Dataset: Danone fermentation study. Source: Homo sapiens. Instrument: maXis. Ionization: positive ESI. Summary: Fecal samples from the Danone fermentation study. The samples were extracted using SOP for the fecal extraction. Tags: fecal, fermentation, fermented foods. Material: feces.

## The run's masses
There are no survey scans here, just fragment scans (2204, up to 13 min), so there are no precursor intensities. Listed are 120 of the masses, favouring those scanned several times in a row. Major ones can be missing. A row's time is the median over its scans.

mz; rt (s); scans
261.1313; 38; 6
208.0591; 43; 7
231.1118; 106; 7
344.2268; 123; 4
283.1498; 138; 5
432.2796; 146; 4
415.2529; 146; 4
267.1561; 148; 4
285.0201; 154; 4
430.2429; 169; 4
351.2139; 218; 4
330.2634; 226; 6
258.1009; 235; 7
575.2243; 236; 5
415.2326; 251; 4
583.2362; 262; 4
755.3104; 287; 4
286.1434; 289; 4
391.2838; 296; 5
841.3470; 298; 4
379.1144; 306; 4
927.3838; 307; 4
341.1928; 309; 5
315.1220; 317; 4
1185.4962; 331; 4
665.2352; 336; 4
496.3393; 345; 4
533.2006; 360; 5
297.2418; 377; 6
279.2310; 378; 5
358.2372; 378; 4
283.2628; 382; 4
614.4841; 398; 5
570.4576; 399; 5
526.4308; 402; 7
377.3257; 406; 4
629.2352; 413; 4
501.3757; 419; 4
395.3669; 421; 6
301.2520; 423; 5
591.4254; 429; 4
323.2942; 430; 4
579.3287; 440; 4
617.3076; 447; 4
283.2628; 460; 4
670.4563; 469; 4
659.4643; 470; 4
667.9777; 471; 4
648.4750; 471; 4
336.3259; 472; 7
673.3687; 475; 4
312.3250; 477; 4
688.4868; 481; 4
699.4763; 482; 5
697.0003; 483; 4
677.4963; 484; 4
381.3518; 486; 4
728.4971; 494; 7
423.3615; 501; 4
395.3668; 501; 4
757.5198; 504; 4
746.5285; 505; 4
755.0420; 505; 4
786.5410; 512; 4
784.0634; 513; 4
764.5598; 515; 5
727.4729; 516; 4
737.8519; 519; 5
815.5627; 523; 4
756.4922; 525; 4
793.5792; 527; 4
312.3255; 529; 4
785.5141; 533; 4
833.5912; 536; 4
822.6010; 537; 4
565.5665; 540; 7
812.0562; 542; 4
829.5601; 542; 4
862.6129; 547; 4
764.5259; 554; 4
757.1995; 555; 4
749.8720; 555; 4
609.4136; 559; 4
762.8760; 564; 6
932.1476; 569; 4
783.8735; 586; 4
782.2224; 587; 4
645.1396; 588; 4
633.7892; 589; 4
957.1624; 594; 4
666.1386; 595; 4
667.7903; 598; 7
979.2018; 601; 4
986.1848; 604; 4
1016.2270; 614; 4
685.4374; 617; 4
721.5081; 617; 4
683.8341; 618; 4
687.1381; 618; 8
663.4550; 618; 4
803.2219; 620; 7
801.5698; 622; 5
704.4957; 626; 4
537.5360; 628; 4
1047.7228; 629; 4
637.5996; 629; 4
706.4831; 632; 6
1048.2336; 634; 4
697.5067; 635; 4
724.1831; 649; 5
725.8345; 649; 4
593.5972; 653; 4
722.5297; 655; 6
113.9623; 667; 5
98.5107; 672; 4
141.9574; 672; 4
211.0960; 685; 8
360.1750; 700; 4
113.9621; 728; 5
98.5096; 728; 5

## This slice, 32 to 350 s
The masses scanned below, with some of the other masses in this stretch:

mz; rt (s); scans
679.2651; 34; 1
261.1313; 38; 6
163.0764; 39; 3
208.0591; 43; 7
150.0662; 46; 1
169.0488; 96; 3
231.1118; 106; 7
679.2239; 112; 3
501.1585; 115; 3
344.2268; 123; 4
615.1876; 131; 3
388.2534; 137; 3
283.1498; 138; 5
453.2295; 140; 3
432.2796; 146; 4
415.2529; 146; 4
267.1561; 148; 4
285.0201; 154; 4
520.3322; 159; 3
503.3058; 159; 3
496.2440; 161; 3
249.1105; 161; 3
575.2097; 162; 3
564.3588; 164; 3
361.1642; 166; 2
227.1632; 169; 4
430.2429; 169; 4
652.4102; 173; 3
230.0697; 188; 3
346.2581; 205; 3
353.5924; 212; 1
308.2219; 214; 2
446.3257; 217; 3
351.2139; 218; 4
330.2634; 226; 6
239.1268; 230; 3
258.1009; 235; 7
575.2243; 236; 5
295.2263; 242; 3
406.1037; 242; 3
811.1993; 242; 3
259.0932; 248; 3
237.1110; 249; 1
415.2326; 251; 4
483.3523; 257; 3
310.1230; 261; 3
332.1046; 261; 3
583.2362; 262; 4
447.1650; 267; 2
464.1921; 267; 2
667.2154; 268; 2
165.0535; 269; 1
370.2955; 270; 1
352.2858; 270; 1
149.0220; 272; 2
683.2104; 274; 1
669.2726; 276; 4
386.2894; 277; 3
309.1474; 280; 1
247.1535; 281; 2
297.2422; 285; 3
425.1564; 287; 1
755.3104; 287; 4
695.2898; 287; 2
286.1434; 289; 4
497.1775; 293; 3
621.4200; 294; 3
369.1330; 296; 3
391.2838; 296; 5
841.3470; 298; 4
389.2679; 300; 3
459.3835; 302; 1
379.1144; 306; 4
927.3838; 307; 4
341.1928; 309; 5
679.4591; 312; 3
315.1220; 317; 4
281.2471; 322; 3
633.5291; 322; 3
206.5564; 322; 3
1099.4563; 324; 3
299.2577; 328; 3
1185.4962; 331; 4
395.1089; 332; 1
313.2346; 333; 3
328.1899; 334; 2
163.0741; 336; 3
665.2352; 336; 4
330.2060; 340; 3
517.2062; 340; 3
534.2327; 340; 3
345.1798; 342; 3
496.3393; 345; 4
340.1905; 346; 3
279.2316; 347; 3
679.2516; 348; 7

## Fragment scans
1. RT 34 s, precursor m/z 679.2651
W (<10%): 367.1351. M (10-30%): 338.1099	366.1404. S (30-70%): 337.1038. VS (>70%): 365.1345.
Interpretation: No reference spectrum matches. Candidate ion formulas, none certain: C27H43N4O16+, score 0.21.

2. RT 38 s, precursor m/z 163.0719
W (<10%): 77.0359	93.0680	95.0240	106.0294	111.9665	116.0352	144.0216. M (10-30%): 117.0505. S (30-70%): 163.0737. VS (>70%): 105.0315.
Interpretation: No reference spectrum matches. No formula scored well.

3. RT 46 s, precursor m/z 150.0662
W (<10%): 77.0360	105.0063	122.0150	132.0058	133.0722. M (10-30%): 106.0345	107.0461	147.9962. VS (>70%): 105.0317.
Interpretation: The ion is C7H8N3O+. A better scan would help confirm this.
Fragment ions:
- 107.0461 C5H5N3+•
- 105.0317 C5H3N3+•

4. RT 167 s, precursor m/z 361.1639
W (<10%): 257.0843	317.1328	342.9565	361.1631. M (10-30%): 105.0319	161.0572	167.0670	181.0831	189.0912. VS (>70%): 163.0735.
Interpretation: The ion is C20H25O6+.
Fragment ions:
- 361.1631 C20H25O6+ (precursor)
- 163.0735 C10H11O2+
- 105.0319 C7H5O+

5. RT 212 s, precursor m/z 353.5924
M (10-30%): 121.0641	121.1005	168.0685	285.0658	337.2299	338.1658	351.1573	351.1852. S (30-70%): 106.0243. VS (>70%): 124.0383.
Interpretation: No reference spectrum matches. No formula scored well. Fragments with one fitting formula: 121.1005 C9H13+, 121.0641 C8H9O+.

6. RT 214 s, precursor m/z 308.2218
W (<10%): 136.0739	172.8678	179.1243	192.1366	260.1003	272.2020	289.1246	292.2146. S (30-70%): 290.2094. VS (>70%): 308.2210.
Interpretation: The ion is C18H30NO3+.
Fragment ions:
- 308.2210 C18H30NO3+ (precursor)
- 290.2094 C18H28NO2+
- 192.1366 C12H18NO+
- 136.0739 C8H10NO+

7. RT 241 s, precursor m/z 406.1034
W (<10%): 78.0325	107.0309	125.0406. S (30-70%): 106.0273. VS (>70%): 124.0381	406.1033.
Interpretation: Ion C16H19F3N3O4S+; neutral C16H18F3N3O4S, RDBE 8; structure open.
Fragment ions:
- 406.1033 C16H19F3N3O4S+ (precursor)
- 124.0381 C6H6NO2+
- 106.0273 C6H4NO+
- 78.0325 C5H4N+

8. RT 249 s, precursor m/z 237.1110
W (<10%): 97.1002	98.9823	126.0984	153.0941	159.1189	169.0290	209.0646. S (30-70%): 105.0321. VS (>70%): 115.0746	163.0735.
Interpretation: Ion C13H17O4+, likely [M+H]+ of C13H16O4; structure open.
Chance of each structure for C13H16O4 [M+H]+:
- 0.11 3-propanoyloxypropyl benzoate, CCC(=O)OCCCOC(=O)c1ccccc1
- 0.05 CC(=O)COCC(C)OC(=O)c1ccccc1 (in silico)
- 0.84 other
Fragment ions:
- 163.0735 C10H11O2+
- 115.0746 C6H11O2+
- 105.0321 C7H5O+
- 97.1002 C7H13+

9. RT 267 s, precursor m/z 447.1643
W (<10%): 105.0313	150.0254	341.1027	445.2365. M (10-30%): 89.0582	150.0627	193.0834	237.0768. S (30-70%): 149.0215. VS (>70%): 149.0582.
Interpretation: Ion formula probably C23H27O9+. Class: Benzene and substituted derivatives. A better scan would help confirm this.
Chance of each structure for C23H26O9 [M+H]+:
- 0.10 O=C(OCCOCCOCCOCCOC(=O)c1ccccc1C(=O)O)c1ccccc1 (in silico)
- 0.05 O=C(OCCOCCOC(=O)c1ccccc1C(=O)OCCOCCO)c1ccccc1 (in silico)
- 0.85 other
Fragment ions:
- 149.0582 C9H9O2+
- 149.0215 C8H5O3+
- 89.0582 C4H9O2+

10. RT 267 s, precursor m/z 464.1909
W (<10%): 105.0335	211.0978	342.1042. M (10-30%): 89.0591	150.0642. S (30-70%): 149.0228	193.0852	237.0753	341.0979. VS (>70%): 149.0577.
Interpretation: Ion C23H30NO9+, likely [M+NH4]+ of C23H26O9; structure open. Class: Benzene and substituted derivatives. A better scan would help confirm this.
Chance of each structure for C23H26O9 [M+NH4]+:
- 0.20 O=C(OCCOCCOC(=O)c1ccccc1C(=O)OCCOCCO)c1ccccc1 (in silico)
- 0.80 other
Fragment ions:
- 237.0753 C12H13O5+
- 193.0852 C11H13O3+
- 149.0577 C9H9O2+
- 149.0228 C8H5O3+
- 105.0335 C7H5O+
- 89.0591 C4H9O2+

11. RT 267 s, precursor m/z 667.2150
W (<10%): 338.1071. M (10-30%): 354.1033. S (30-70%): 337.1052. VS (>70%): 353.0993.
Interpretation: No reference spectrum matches. Candidate ion formulas, none certain: C38H35O11+, score 0.46.

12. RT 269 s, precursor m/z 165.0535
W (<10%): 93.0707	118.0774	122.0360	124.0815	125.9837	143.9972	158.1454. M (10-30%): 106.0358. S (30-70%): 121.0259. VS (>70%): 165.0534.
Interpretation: The ion is C9H9O3+. A better scan would help confirm this.

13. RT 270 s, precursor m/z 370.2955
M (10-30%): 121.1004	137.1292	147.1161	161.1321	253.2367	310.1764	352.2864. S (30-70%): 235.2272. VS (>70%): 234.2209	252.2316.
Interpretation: Ion formula probably C21H40NO4+.
Fragment ions:
- 252.2316 C16H30NO+
- 234.2209 C16H28N+
- 161.1321 C12H17+
- 147.1161 C11H15+
- 121.1004 C9H13+

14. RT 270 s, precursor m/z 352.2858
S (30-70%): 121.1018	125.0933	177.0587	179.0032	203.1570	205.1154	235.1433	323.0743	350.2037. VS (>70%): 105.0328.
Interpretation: Ion formula probably C21H38NO3+. A better scan would help confirm this. Some main peaks are unassigned, so the spectrum may be mixed.

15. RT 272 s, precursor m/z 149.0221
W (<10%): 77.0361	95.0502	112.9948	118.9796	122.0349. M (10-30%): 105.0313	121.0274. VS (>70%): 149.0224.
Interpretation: The ion is C8H5O3+. A better scan would help confirm this.

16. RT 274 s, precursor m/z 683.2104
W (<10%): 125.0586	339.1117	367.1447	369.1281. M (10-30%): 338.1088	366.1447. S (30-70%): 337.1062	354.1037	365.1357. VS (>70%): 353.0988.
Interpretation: Ion formula probably C36H36NaO12+. A better scan would help confirm this.
Fragment ions:
- 369.1281 C19H22NaO6+
- 366.1447 C22H22O5+•
- 365.1357 C22H21O5+
- 125.0586 C7H9O2+

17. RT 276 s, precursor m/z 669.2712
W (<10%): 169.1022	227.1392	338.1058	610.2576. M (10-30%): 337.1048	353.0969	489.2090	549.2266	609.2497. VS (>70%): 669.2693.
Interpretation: Ion formula probably C30H46NaO15+.
Fragment ions:
- 669.2693 C30H46NaO15+ (precursor)
- 337.1048 C20H17O5+
- 227.1392 C14H20NaO+

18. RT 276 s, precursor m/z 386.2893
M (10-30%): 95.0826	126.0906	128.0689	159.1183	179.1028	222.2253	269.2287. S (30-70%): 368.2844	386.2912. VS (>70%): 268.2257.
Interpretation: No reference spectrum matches. No formula scored well. Fragments with one fitting formula: 126.0906 C7H12NO+.

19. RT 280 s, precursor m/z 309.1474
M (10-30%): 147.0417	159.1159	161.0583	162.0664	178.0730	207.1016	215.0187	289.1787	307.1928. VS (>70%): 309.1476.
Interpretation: The ion is C20H21O3+. A better scan would help confirm this.

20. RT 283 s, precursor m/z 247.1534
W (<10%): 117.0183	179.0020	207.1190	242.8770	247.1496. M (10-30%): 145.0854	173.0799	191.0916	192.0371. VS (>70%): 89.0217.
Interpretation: Ion C12H23O5+, likely [M+H]+ of C12H22O5; structure open. A better scan would help confirm this.
Chance of each structure for C12H22O5 [M+H]+:
- 0.14 butyl 2-(2-butoxy-2-oxoethoxy)acetate, CCCCOC(=O)COCC(=O)OCCCC
- 0.09 dibutyl (s)-malate, CCCCOC(=O)CC(O)C(=O)OCCCC
- 0.77 other
Fragment ions:
- 247.1496 C12H23O5+ (precursor)
- 173.0799 C8H13O4+
- 145.0854 C7H13O3+
- 117.0183 C4H5O4+
- 89.0217 C3H5O3+

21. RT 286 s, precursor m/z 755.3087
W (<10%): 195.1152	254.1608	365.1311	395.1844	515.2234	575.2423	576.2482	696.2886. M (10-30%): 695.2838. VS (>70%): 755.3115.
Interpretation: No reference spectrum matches. No formula scored well. Neutral losses: C2H4O2 to 695.2838, C6H12O6 to 575.2423.

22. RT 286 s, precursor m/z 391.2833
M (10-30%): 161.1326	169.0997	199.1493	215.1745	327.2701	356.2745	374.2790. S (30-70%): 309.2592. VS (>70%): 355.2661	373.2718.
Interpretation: The ion is C24H39O4+.

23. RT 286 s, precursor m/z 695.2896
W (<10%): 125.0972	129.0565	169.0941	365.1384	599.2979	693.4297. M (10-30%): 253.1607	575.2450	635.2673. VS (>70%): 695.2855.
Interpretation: The ion is C32H48NaO15+. A better scan would help confirm this.

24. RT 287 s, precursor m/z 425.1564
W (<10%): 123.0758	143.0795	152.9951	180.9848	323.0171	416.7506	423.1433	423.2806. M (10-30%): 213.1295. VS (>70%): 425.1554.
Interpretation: Ion formula probably C22H26NaO7+. A better scan would help confirm this.

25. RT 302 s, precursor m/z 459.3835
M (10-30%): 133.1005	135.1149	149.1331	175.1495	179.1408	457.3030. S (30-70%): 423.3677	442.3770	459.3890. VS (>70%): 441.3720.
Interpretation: Ion formula probably C30H51O3+.

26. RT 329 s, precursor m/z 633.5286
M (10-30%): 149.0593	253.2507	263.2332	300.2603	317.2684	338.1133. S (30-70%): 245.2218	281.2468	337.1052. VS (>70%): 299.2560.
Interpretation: The ion is C36H73O8+.
Fragment ions:
- 299.2560 C18H35O3+
- 281.2468 C18H33O2+
- 253.2507 C17H33O+
- 149.0593 C9H9O2+

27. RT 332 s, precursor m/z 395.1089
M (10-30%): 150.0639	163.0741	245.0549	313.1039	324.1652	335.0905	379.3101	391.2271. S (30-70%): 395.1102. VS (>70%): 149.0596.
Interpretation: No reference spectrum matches. No formula scored well.

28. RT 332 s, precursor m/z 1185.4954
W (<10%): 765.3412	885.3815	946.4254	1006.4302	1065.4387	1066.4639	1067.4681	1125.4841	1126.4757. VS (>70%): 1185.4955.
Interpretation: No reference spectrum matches. No formula scored well.

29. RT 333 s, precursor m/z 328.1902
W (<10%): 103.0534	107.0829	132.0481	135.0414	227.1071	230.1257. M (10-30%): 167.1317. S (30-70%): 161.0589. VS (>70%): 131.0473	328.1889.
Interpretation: Ion formula probably C20H26NO3+. A better scan would help confirm this.
Fragment ions:
- 328.1889 C20H26NO3+ (precursor)
- 161.0589 C10H9O2+
- 131.0473 C9H7O+
- 103.0534 C8H7+

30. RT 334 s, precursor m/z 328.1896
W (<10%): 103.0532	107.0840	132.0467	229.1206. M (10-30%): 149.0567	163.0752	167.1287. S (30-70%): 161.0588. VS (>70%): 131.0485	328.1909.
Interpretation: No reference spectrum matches. No formula scored well. Fragments with one fitting formula: 107.0840 C8H11+, 103.0532 C8H7+.

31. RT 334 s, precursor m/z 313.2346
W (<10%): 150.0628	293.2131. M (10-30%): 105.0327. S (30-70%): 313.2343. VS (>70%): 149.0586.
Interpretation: Ion formula probably C18H33O4+. A better scan would help confirm this.
Fragment ions:
- 313.2343 C18H33O4+ (precursor)
- 149.0586 C9H9O2+
- 105.0327 C7H5O+

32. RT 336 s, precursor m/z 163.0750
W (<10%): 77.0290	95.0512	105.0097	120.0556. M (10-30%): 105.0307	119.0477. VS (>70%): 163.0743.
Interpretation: The ion is C10H11O2+. A better scan would help confirm this.
Chance of each structure:
- 0.25 CC(C)C(=O)c1ccc(O)c(O)c1 as [M+H-H2O]+
- 0.04 2-(methoxymethoxy)ethynylbenzene, COCOC#Cc1ccccc1 as [M+H]+
- 0.04 4-(3-hydroxyprop-2-enyl)benzaldehyde, O=Cc1ccc(CC=CO)cc1 as [M+H]+
- 0.03 Allyl benzoate, C=CCOC(=O)c1ccccc1 as [M+H]+
- 0.64 other
Fragment ions:
- 163.0743 C10H11O2+ (precursor)
- 119.0477 C8H7O+

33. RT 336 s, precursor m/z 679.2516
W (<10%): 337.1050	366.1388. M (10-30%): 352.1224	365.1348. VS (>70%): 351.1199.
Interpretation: Ion formula probably C38H40NaO10+.
Fragment ions:
- 351.1199 C21H19O5+
- 337.1050 C20H17O5+

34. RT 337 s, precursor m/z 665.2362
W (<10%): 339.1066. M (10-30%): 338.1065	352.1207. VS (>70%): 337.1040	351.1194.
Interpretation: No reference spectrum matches. Candidate ion formulas, none certain: C27H41N2O17+, score 0.11; C25H42N2NaO17+, score 0.09.

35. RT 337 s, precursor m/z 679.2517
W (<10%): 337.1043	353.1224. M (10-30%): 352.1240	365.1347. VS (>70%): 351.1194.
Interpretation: Ion formula probably C38H40NaO10+.
Fragment ions:
- 337.1043 C20H17O5+

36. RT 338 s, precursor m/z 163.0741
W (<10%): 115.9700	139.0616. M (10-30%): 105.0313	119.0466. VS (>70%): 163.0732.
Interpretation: Ion formula probably C10H11O2+. A better scan would help confirm this.

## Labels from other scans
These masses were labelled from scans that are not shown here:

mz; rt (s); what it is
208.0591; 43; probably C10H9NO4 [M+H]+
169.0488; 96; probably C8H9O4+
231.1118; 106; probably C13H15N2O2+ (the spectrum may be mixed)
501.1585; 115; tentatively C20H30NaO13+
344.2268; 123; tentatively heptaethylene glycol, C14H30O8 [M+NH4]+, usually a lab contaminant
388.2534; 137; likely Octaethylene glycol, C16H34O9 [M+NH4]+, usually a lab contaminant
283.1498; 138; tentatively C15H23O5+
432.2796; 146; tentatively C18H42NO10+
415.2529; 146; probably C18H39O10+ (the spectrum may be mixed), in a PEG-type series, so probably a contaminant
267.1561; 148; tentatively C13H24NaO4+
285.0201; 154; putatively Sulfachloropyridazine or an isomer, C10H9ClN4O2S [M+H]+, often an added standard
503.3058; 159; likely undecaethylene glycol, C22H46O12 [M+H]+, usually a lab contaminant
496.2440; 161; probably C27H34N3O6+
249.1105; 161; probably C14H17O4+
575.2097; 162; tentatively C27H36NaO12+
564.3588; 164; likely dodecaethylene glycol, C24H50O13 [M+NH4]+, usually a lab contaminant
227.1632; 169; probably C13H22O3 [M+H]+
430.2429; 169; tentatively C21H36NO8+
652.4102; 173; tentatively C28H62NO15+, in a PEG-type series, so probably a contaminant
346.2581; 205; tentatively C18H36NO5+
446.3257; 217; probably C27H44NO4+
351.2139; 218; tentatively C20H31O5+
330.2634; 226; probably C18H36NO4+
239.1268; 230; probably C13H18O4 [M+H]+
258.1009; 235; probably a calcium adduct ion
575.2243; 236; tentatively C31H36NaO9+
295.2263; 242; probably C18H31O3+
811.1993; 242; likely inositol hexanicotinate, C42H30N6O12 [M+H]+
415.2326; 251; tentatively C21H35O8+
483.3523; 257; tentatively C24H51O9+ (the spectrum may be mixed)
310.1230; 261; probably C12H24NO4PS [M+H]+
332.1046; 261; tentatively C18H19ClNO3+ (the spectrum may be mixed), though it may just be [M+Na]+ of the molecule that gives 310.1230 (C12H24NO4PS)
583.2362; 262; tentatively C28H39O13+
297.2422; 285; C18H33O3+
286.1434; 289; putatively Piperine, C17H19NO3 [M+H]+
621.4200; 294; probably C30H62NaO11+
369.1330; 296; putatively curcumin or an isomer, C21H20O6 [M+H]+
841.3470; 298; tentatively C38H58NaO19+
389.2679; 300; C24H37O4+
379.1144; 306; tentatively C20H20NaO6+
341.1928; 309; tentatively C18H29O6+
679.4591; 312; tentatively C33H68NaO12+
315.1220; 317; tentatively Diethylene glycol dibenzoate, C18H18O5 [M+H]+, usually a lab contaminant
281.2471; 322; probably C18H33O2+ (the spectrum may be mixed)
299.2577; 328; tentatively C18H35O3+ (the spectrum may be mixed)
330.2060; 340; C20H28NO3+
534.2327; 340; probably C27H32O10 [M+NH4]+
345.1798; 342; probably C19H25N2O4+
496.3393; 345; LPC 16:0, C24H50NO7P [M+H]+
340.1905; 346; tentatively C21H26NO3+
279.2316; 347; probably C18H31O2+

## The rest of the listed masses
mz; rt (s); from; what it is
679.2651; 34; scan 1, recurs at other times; unknown (perhaps background, or a peak's tail)
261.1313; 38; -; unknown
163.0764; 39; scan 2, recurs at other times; unknown (perhaps background, or a peak's tail)
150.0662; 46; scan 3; probably C7H8N3O+
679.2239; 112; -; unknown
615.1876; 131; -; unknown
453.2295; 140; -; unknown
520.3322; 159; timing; probably [M+NH4]+ of the molecule that gives 503.3058 (likely undecaethylene glycol), usually a lab contaminant
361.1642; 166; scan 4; C20H25O6+
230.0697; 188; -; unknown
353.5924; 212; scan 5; unknown
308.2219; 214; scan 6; C18H30NO3+
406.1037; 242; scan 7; C16H19F3N3O4S+
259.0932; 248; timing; probably [M+Na]+ of the molecule that gives 237.1110 (C13H16O4)
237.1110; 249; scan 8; probably C13H16O4 [M+H]+
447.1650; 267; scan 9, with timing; probably [M+H]+ of the molecule that gives 464.1921 (C23H26O9)
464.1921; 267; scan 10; probably C23H26O9 [M+NH4]+
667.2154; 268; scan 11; unknown
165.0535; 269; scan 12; probably C9H9O3+
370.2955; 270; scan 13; tentatively C21H40NO4+
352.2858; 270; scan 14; tentatively C21H38NO3+ (the spectrum may be mixed)
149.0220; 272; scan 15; probably C8H5O3+
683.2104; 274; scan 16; tentatively C36H36NaO12+
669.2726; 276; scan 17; tentatively C30H46NaO15+
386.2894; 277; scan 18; unknown
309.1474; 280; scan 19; probably C20H21O3+
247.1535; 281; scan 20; probably C12H22O5 [M+H]+
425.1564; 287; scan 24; tentatively C22H26NaO7+
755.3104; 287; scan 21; unknown
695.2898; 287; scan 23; probably C32H48NaO15+
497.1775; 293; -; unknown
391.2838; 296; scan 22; probably C24H39O4+
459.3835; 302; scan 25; tentatively C30H51O3+
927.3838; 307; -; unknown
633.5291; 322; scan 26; C36H73O8+
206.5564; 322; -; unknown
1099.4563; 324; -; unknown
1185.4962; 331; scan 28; unknown
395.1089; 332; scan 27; unknown
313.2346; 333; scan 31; tentatively C18H33O4+
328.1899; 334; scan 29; tentatively C20H26NO3+
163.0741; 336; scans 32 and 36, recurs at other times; probably C10H11O2+ (perhaps background, or a peak's tail)
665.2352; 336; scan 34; unknown
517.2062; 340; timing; probably [M+H]+ of the molecule that gives 534.2327 (C27H32O10)
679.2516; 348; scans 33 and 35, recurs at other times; tentatively C38H40NaO10+ (perhaps background, or a peak's tail)

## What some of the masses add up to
- At 159 s, 2 masses probably come from one molecule, likely undecaethylene glycol (C22H46O12), usually a lab contaminant: 503.3058 [M+H]+ and 520.3322 [M+NH4]+.
- At 249 s, 2 masses probably come from one molecule, C13H16O4: 237.1110 [M+H]+ and 259.0932 [M+Na]+.
- At 267 s, 2 masses probably come from one molecule, C23H26O9: 464.1921 [M+NH4]+ and 447.1650 [M+H]+.
- At 340 s, 2 masses probably come from one molecule, C27H32O10: 534.2327 [M+NH4]+ and 517.2062 [M+H]+.